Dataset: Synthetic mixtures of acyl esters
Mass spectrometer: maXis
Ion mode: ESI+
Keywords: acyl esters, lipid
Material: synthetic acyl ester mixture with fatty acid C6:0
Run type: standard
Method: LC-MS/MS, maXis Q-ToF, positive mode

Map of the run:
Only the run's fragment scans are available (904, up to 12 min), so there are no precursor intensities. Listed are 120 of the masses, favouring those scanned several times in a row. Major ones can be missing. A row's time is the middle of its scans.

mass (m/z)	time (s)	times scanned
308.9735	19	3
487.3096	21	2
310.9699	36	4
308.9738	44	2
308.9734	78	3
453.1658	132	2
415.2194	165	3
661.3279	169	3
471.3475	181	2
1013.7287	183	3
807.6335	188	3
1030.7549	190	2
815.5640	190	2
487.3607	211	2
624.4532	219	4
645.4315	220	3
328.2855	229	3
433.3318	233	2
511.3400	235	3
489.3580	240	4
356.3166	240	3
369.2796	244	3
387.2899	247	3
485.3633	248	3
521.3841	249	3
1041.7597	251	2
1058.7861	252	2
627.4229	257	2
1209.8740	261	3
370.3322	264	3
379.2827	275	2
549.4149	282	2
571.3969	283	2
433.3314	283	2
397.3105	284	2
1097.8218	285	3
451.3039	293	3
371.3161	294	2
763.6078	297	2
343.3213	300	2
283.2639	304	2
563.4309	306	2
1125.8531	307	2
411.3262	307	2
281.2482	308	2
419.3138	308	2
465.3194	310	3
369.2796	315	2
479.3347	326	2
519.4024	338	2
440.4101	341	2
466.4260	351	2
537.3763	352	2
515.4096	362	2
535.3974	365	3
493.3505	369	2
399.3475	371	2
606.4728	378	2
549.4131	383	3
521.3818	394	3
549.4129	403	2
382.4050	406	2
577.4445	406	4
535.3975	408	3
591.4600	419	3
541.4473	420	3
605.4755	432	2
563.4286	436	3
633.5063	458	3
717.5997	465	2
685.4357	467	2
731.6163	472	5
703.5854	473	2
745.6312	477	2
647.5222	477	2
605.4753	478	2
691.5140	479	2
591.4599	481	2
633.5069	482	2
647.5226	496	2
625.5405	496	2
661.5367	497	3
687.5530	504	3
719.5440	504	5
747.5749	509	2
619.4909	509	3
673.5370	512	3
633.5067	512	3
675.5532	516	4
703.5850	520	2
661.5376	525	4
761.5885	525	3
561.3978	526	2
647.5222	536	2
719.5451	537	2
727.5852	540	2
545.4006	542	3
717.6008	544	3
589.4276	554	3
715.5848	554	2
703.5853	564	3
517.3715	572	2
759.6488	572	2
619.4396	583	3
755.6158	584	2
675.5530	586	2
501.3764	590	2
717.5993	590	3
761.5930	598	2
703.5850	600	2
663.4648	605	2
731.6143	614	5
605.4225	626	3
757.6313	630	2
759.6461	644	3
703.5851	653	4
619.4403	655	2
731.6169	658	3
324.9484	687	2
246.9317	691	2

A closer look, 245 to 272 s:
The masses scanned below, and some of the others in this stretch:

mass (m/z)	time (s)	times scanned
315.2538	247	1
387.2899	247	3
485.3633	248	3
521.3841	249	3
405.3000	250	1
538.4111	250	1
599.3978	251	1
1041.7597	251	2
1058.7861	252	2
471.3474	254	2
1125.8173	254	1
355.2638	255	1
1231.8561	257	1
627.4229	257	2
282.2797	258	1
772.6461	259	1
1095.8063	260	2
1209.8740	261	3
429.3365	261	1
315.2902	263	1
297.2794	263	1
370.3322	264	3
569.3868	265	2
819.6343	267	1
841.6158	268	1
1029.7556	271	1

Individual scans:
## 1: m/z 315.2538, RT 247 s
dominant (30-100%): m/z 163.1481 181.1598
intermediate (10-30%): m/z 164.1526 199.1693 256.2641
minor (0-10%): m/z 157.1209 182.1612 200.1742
Likely formula C18H34O4 ([M+H]+, ion C18H35O4+).
Fragment ions: 199.1693: C12H23O2+ | 163.1481: C12H19+
Structure candidates for C18H34O4 [M+H]+, most likely first: 3-hexanoyloxydodecanoic acid, CCCCCCCCCC(CC(=O)O)OC(=O)CCCCC (0.18) | 6-dodecoxy-6-oxohexanoic acid, CCCCCCCCCCCCOC(=O)CCCCC(=O)O (0.07) | 4-oxo-4-tetradecoxybutanoic acid, CCCCCCCCCCCCCCOC(=O)CCC(=O)O (0.05) | 7-hexanoyloxydodecanoic acid, CCCCCC(=O)OC(CCCCC)CCCCCC(=O)O (0.04) | none of these (0.66)

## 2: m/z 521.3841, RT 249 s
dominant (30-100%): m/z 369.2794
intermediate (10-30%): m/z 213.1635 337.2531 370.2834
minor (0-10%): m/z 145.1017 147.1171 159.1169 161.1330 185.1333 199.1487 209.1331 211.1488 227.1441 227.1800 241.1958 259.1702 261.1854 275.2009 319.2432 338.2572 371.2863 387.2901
Best ion formula, uncertain: C31H53O6+. Some main peaks are unassigned, so the spectrum may be mixed.

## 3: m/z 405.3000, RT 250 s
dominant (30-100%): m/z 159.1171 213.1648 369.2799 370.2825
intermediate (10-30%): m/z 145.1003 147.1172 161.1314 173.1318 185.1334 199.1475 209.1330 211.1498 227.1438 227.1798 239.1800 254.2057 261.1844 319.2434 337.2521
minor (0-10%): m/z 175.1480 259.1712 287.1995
Ion formula C25H41O4+; adduct and structure open.

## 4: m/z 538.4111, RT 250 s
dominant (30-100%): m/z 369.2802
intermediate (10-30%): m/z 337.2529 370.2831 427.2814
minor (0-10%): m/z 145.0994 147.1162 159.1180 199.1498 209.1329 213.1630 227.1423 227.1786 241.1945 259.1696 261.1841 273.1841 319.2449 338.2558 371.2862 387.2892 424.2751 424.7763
Best ion formula, uncertain: C31H56NO6+. Some main peaks are unassigned, so the spectrum may be mixed.

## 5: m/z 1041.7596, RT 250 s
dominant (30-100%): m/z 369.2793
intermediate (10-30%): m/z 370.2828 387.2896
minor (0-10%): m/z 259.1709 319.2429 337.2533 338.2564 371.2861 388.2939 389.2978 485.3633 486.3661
Best ion formula, uncertain: C62H105O12+. This ion alone may not settle the call.
Fragment ions: 485.3633: C31H49O4+ | 387.2896: C25H39O3+ | 369.2793: C25H37O2+ | 337.2533: C24H33O+

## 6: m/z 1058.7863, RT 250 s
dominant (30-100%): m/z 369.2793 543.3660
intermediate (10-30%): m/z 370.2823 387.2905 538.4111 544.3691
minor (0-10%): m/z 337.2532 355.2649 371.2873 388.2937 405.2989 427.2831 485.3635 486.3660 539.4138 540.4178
Best ion formula, uncertain: C62H108NO12+. This ion alone may not settle the call. Some main peaks are unassigned, so the spectrum may be mixed.

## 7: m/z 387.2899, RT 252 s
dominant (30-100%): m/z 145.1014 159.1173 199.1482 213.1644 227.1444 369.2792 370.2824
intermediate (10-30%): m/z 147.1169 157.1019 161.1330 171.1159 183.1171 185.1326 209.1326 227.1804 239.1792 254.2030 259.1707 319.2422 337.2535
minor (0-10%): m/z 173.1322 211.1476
Cholic Acid, Methyl Ester, COC(=O)CCC(C)C1CCC2C3C(O)CC4CC(O)CCC4(C)C3CC(O)C12C or a close isomer (C25H42O5, [M+H-2H2O]+). Likely class: Steroids and steroid derivatives.
Fragment ions: 369.2792: C25H37O2+ (loss of H2O) | 337.2535: C24H33O+ | 319.2422: C24H31+ | 254.2030: C19H26+• | 239.1792: C18H23+ | 213.1644: C16H21+ | 211.1476: C16H19+ | 209.1326: C16H17+ | 199.1482: C15H19+ | 185.1326: C14H17+ | 183.1171: C14H15+ | 173.1322: C13H17+ | 171.1159: C13H15+ | 161.1330: C12H17+ | 159.1173: C12H15+ | 147.1169: C11H15+ | 145.1014: C11H13+
Structure candidates for C25H42O5 [M+H-2H2O]+, most likely first: Cholic Acid, Methyl Ester, COC(=O)CCC(C)C1CCC2C3C(O)CC4CC(O)CCC4(C)C3CC(O)C12C (0.46) | none of these (0.54)

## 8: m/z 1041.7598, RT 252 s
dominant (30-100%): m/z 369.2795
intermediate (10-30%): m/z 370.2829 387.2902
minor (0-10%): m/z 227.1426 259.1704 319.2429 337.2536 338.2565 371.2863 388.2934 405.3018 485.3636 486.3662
Best ion formula, uncertain: C62H105O12+. This ion alone may not settle the call.
Fragment ions: 485.3636: C31H49O4+ | 387.2902: C25H39O3+ | 369.2795: C25H37O2+ | 337.2536: C24H33O+

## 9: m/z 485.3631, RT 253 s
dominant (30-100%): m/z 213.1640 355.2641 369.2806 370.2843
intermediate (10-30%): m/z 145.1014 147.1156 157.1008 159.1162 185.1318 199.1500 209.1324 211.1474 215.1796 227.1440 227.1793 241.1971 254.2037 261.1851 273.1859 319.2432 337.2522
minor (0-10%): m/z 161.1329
Likely formula C31H52O6 ([M+H-2H2O]+, ion C31H49O4+). Likely class: Steroids and steroid derivatives.
Fragment ions: 355.2641: C24H35O2+ | 337.2522: C24H33O+ | 261.1851: C17H25O2+ | 227.1793: C17H23+ | 215.1796: C16H23+ | 213.1640: C16H21+ | 211.1474: C16H19+ | 209.1324: C16H17+ | 185.1318: C14H17+ | 161.1329: C12H17+ | 159.1162: C12H15+ | 157.1008: C12H13+ | 147.1156: C11H15+ | 145.1014: C11H13+

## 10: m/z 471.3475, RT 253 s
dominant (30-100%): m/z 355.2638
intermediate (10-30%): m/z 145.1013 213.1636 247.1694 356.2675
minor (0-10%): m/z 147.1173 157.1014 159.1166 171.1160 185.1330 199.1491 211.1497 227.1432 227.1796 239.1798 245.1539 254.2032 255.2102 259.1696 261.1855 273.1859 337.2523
[M+H-2H2O]+ of C30H50O6; a weak lead is CCCCCC(=O)OC1CCC2(C)C(C1)CC(O)C1C2CC(O)C2(C)C(C(C)CCC(=O)O)CCC12 or something close to it. Likely class: Steroids and steroid derivatives.
Fragment ions: 355.2638: C24H35O2+ | 337.2523: C24H33O+ | 261.1855: C17H25O2+ | 259.1696: C17H23O2+ | 255.2102: C19H27+ | 247.1694: C16H23O2+ | 245.1539: C16H21O2+ | 239.1798: C18H23+ | 227.1796: C17H23+ | 227.1432: C16H19O+ | 213.1636: C16H21+ | 185.1330: C14H17+ | 171.1160: C13H15+ | 159.1166: C12H15+ | 157.1014: C12H13+ | 147.1173: C11H15+ | 145.1013: C11H13+
Structure candidates for C30H50O6 [M+H-2H2O]+, most likely first: CCCCCC(=O)OC1CCC2(C)C(C1)CC(O)C1C2CC(O)C2(C)C(C(C)CCC(=O)O)CCC12 (0.06) | CCC(C)(C)C(=O)OC1CCC2(C)C(C1)CC(O)C1C2CC(O)C2(C)C(C(C)CCC(=O)O)CCC12 (0.06) | none of these (0.88)

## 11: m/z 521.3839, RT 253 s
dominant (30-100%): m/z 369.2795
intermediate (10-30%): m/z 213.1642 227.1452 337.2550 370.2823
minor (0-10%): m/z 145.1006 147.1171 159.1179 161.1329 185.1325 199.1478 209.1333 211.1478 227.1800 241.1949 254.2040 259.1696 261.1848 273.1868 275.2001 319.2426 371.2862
Comes out with scan 9, and together they fit one molecule, C31H52O6, as [M+H-2H2O]+ there and [M+H]+ here. The ion is then C31H53O6+.

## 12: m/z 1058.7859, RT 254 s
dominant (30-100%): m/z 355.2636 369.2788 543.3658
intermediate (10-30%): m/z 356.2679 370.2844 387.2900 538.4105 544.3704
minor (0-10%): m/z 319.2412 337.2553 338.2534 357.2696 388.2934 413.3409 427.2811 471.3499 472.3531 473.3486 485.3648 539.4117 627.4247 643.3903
Comes out with scan 9, and the two masses fit one molecule, C31H52O6, as [M+H-2H2O]+ there and [2M+NH4]+ here. So this ion is probably C62H108NO12+.

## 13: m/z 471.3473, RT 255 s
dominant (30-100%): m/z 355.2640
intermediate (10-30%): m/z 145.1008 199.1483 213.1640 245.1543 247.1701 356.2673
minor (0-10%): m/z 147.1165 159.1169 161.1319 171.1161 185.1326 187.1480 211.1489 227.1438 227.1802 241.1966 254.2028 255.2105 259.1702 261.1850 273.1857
[M+H-2H2O]+ of C30H50O6; a weak lead is CCCCCC(=O)OC1CCC2(C)C(C1)CC(O)C1C2CC(O)C2(C)C(C(C)CCC(=O)O)CCC12 or something close to it. Likely class: Steroids and steroid derivatives.
Fragment ions: 355.2640: C24H35O2+ | 273.1857: C18H25O2+ | 261.1850: C17H25O2+ | 255.2105: C19H27+ | 245.1543: C16H21O2+ | 213.1640: C16H21+ | 199.1483: C15H19+ | 187.1480: C14H19+ | 185.1326: C14H17+ | 171.1161: C13H15+ | 161.1319: C12H17+ | 159.1169: C12H15+ | 147.1165: C11H15+ | 145.1008: C11H13+
Structure candidates for C30H50O6 [M+H-2H2O]+, most likely first: CCCCCC(=O)OC1CCC2(C)C(C1)CC(O)C1C2CC(O)C2(C)C(C(C)CCC(=O)O)CCC12 (0.06) | CCC(C)(C)C(=O)OC1CCC2(C)C(C1)CC(O)C1C2CC(O)C2(C)C(C(C)CCC(=O)O)CCC12 (0.06) | none of these (0.88)

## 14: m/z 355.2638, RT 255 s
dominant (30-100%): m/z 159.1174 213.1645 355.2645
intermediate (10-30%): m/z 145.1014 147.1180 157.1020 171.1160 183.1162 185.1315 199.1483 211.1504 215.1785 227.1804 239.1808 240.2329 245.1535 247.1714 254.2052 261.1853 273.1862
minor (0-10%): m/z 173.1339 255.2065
Ion formula C24H35O2+; adduct and structure open. Possibly formed in the source.

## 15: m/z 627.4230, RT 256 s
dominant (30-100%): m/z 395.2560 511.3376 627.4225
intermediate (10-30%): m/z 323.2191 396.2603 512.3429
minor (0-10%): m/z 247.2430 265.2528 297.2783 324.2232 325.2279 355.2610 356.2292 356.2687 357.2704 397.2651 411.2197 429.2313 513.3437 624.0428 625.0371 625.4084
Likely formula C36H60O7 ([M+Na]+, ion C36H60NaO7+). Likely class: Steroids and steroid derivatives.
Fragment ions: 627.4225: precursor | 511.3376: C30H48NaO5+ | 395.2560: C24H36NaO3+ | 323.2191: C17H32NaO4+ | 297.2783: C19H37O2+ | 265.2528: C18H33O+

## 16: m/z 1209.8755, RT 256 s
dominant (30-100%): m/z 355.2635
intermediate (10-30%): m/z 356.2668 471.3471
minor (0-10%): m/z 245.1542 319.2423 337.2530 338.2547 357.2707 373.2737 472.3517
Likely formula C36H60O7 ([2M+H]+, ion C72H121O14+). Likely class: Steroids and steroid derivatives. This ion alone may not settle the call.
Fragment ions: 471.3471: C30H47O4+ | 355.2635: C24H35O2+

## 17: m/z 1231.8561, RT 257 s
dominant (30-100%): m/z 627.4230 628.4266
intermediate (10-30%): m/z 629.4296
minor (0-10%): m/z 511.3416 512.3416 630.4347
Appears at about the same time as scan 15, and together they fit one molecule, C36H60O7, as [M+Na]+ there and [2M+Na]+ here. So this ion is probably C72H120NaO14+.

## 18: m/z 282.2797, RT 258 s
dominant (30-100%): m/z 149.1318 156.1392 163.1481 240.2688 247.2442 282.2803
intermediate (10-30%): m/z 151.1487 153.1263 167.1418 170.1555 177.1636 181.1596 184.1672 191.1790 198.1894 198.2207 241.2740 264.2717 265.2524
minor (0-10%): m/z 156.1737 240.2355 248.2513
Mass differences fit NH3 to 265.2524, C2H2O to 240.2688. By mass alone: 156.1737 C10H22N+.

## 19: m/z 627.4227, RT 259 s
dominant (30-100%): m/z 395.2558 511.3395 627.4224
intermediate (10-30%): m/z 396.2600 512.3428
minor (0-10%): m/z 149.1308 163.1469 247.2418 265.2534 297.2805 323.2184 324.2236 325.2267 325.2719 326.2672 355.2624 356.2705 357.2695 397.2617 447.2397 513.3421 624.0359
Likely formula C36H60O7 ([M+Na]+, ion C36H60NaO7+). Likely class: Steroids and steroid derivatives.
Fragment ions: 627.4224: precursor | 511.3395: C30H48NaO5+ | 395.2558: C24H36NaO3+ | 355.2624: C24H35O2+ | 323.2184: C17H32NaO4+ | 265.2534: C18H33O+

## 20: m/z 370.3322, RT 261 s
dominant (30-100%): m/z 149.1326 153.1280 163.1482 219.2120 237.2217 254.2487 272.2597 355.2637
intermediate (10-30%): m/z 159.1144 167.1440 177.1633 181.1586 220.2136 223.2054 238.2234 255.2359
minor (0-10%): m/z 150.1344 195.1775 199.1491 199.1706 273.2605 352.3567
Ion formula C22H44NO3+; adduct and structure open.

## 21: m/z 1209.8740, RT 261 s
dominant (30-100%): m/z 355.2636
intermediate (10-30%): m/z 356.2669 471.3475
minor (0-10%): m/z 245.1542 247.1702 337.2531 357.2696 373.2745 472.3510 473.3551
Likely formula C36H60O7 ([2M+H]+, ion C72H121O14+). Likely class: Steroids and steroid derivatives. This ion alone may not settle the call.
Fragment ions: 471.3475: C30H47O4+ | 355.2636: C24H35O2+

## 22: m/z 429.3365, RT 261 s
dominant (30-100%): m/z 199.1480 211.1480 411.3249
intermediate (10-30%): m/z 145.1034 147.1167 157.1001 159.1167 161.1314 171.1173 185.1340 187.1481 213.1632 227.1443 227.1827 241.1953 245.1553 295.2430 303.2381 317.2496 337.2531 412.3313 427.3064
[M+H-2H2O]+ of C28H48O5; a weak lead is CC(C)COC(=O)CCC(C)C1CCC2C3C(O)CC4CC(O)CCC4(C)C3CC(O)C12C or something close to it. Likely class: Steroids and steroid derivatives.
Fragment ions: 411.3249: C28H43O2+ (loss of H2O) | 241.1953: C18H25+ | 213.1632: C16H21+ | 211.1480: C16H19+ | 199.1480: C15H19+ | 187.1481: C14H19+ | 171.1173: C13H15+ | 161.1314: C12H17+ | 159.1167: C12H15+ | 157.1001: C12H13+ | 147.1167: C11H15+
Structure candidates for C28H48O5 [M+H-2H2O]+, most likely first: CC(C)COC(=O)CCC(C)C1CCC2C3C(O)CC4CC(O)CCC4(C)C3CC(O)C12C (0.13) | CC(CCC(=O)OC(C)(C)C)C1CCC2C3C(O)CC4CC(O)CCC4(C)C3CC(O)C12C (0.10) | CCC(C)OC(=O)CCC(C)C1CCC2C3C(O)CC4CC(O)CCC4(C)C3CC(O)C12C (0.07) | CCCCOC(=O)CCC(C)C1CCC2C3C(O)CC4CC(O)CCC4(C)C3CC(O)C12C (0.06) | none of these (0.64)

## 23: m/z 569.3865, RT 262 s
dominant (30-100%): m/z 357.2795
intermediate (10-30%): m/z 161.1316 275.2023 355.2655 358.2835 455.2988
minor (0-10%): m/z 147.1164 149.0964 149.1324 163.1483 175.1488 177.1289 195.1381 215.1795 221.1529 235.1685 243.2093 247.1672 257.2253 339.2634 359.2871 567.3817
By mass alone: 163.1483 C12H19+, 161.1316 C12H17+, 149.1324 C11H17+, 149.0964 C10H13O+, 147.1164 C11H15+.

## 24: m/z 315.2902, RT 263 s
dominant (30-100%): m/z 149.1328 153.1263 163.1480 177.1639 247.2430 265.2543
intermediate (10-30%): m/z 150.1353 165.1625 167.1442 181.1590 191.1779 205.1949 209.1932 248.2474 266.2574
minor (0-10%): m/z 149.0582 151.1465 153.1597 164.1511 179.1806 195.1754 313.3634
Ion formula C19H39O3+; adduct and structure open. This ion alone may not settle the call.

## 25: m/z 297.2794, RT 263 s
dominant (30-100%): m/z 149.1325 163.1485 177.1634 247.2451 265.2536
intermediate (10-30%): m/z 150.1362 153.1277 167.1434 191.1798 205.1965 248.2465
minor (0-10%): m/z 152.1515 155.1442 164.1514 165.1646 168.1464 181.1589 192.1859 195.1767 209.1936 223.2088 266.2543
Likely formula C19H36O2 ([M+H]+, ion C19H37O2+). Likely class: Fatty Acyls. A better scan would help confirm this.
Fragment ions: 181.1589: C12H21O+ | 167.1434: C11H19O+ | 163.1485: C12H19+ | 153.1277: C10H17O+ | 149.1325: C11H17+

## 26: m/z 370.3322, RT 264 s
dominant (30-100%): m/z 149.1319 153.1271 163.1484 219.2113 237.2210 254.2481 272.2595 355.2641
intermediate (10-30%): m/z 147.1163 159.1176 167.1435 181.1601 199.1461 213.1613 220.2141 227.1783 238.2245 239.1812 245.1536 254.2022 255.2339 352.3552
Likely formula C22H43NO3 ([M+H]+, ion C22H44NO3+).

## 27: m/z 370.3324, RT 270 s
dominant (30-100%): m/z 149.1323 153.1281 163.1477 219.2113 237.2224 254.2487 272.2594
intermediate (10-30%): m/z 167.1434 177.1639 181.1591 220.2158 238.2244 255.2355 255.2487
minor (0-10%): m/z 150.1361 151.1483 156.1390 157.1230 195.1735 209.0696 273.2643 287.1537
Ion formula C22H44NO3+; adduct and structure open. A better scan would help confirm this.

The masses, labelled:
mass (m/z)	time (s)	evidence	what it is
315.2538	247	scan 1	probably C18H34O4 [M+H]+
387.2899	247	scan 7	Cholic Acid, Methyl Ester or an isomer, C25H42O5 [M+H-2H2O]+
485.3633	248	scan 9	probably C31H52O6 [M+H-2H2O]+
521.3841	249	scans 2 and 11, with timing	probably [M+H]+ of the molecule that gives 485.3633 (C31H52O6)
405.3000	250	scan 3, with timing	probably [M+H-H2O]+ of the molecule that gives 387.2899 (Cholic Acid, Methyl Ester or an isomer)
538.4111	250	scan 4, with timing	probably [M+NH4]+ of the molecule that gives 485.3633 (C31H52O6)
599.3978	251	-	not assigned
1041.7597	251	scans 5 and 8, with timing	probably [2M+H]+ of the molecule that gives 485.3633 (C31H52O6)
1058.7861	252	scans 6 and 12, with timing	probably [2M+NH4]+ of the molecule that gives 485.3633 (C31H52O6)
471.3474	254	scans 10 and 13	tentatively CCCCCC(=O)OC1CCC2(C)C(C1)CC(O)C1C2CC(O)C2(C)C(C(C)CCC(=O)O)CCC12 or an isomer, C30H50O6 [M+H-2H2O]+
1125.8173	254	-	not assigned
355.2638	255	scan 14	probably C24H35O2+
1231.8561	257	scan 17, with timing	probably [2M+Na]+ of the molecule that gives 627.4229 (C36H60O7)
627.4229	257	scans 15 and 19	probably C36H60O7 [M+Na]+
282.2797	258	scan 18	not assigned
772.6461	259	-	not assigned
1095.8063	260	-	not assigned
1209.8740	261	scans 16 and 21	probably C36H60O7 [2M+H]+
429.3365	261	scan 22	tentatively CC(C)COC(=O)CCC(C)C1CCC2C3C(O)CC4CC(O)CCC4(C)C3CC(O)C12C or an isomer, C28H48O5 [M+H-2H2O]+
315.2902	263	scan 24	probably C19H39O3+
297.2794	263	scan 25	probably C19H36O2 [M+H]+
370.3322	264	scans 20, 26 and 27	probably C22H43NO3 [M+H]+
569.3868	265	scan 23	not assigned
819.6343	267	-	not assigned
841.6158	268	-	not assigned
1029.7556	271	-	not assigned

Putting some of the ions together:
- At 247 s, 2 masses probably come from one molecule, Cholic Acid, Methyl Ester or an isomer (C25H42O5): 387.2899 [M+H-2H2O]+ and 405.3000 [M+H-H2O]+.
- At 248 s, 5 masses probably come from one molecule, C31H52O6: 485.3633 [M+H-2H2O]+, 521.3841 [M+H]+, 538.4111 [M+NH4]+, 1041.7597 [2M+H]+ and 1058.7861 [2M+NH4]+.
- At 257 s, 2 masses probably come from one molecule, C36H60O7: 627.4229 [M+Na]+ and 1231.8561 [2M+Na]+.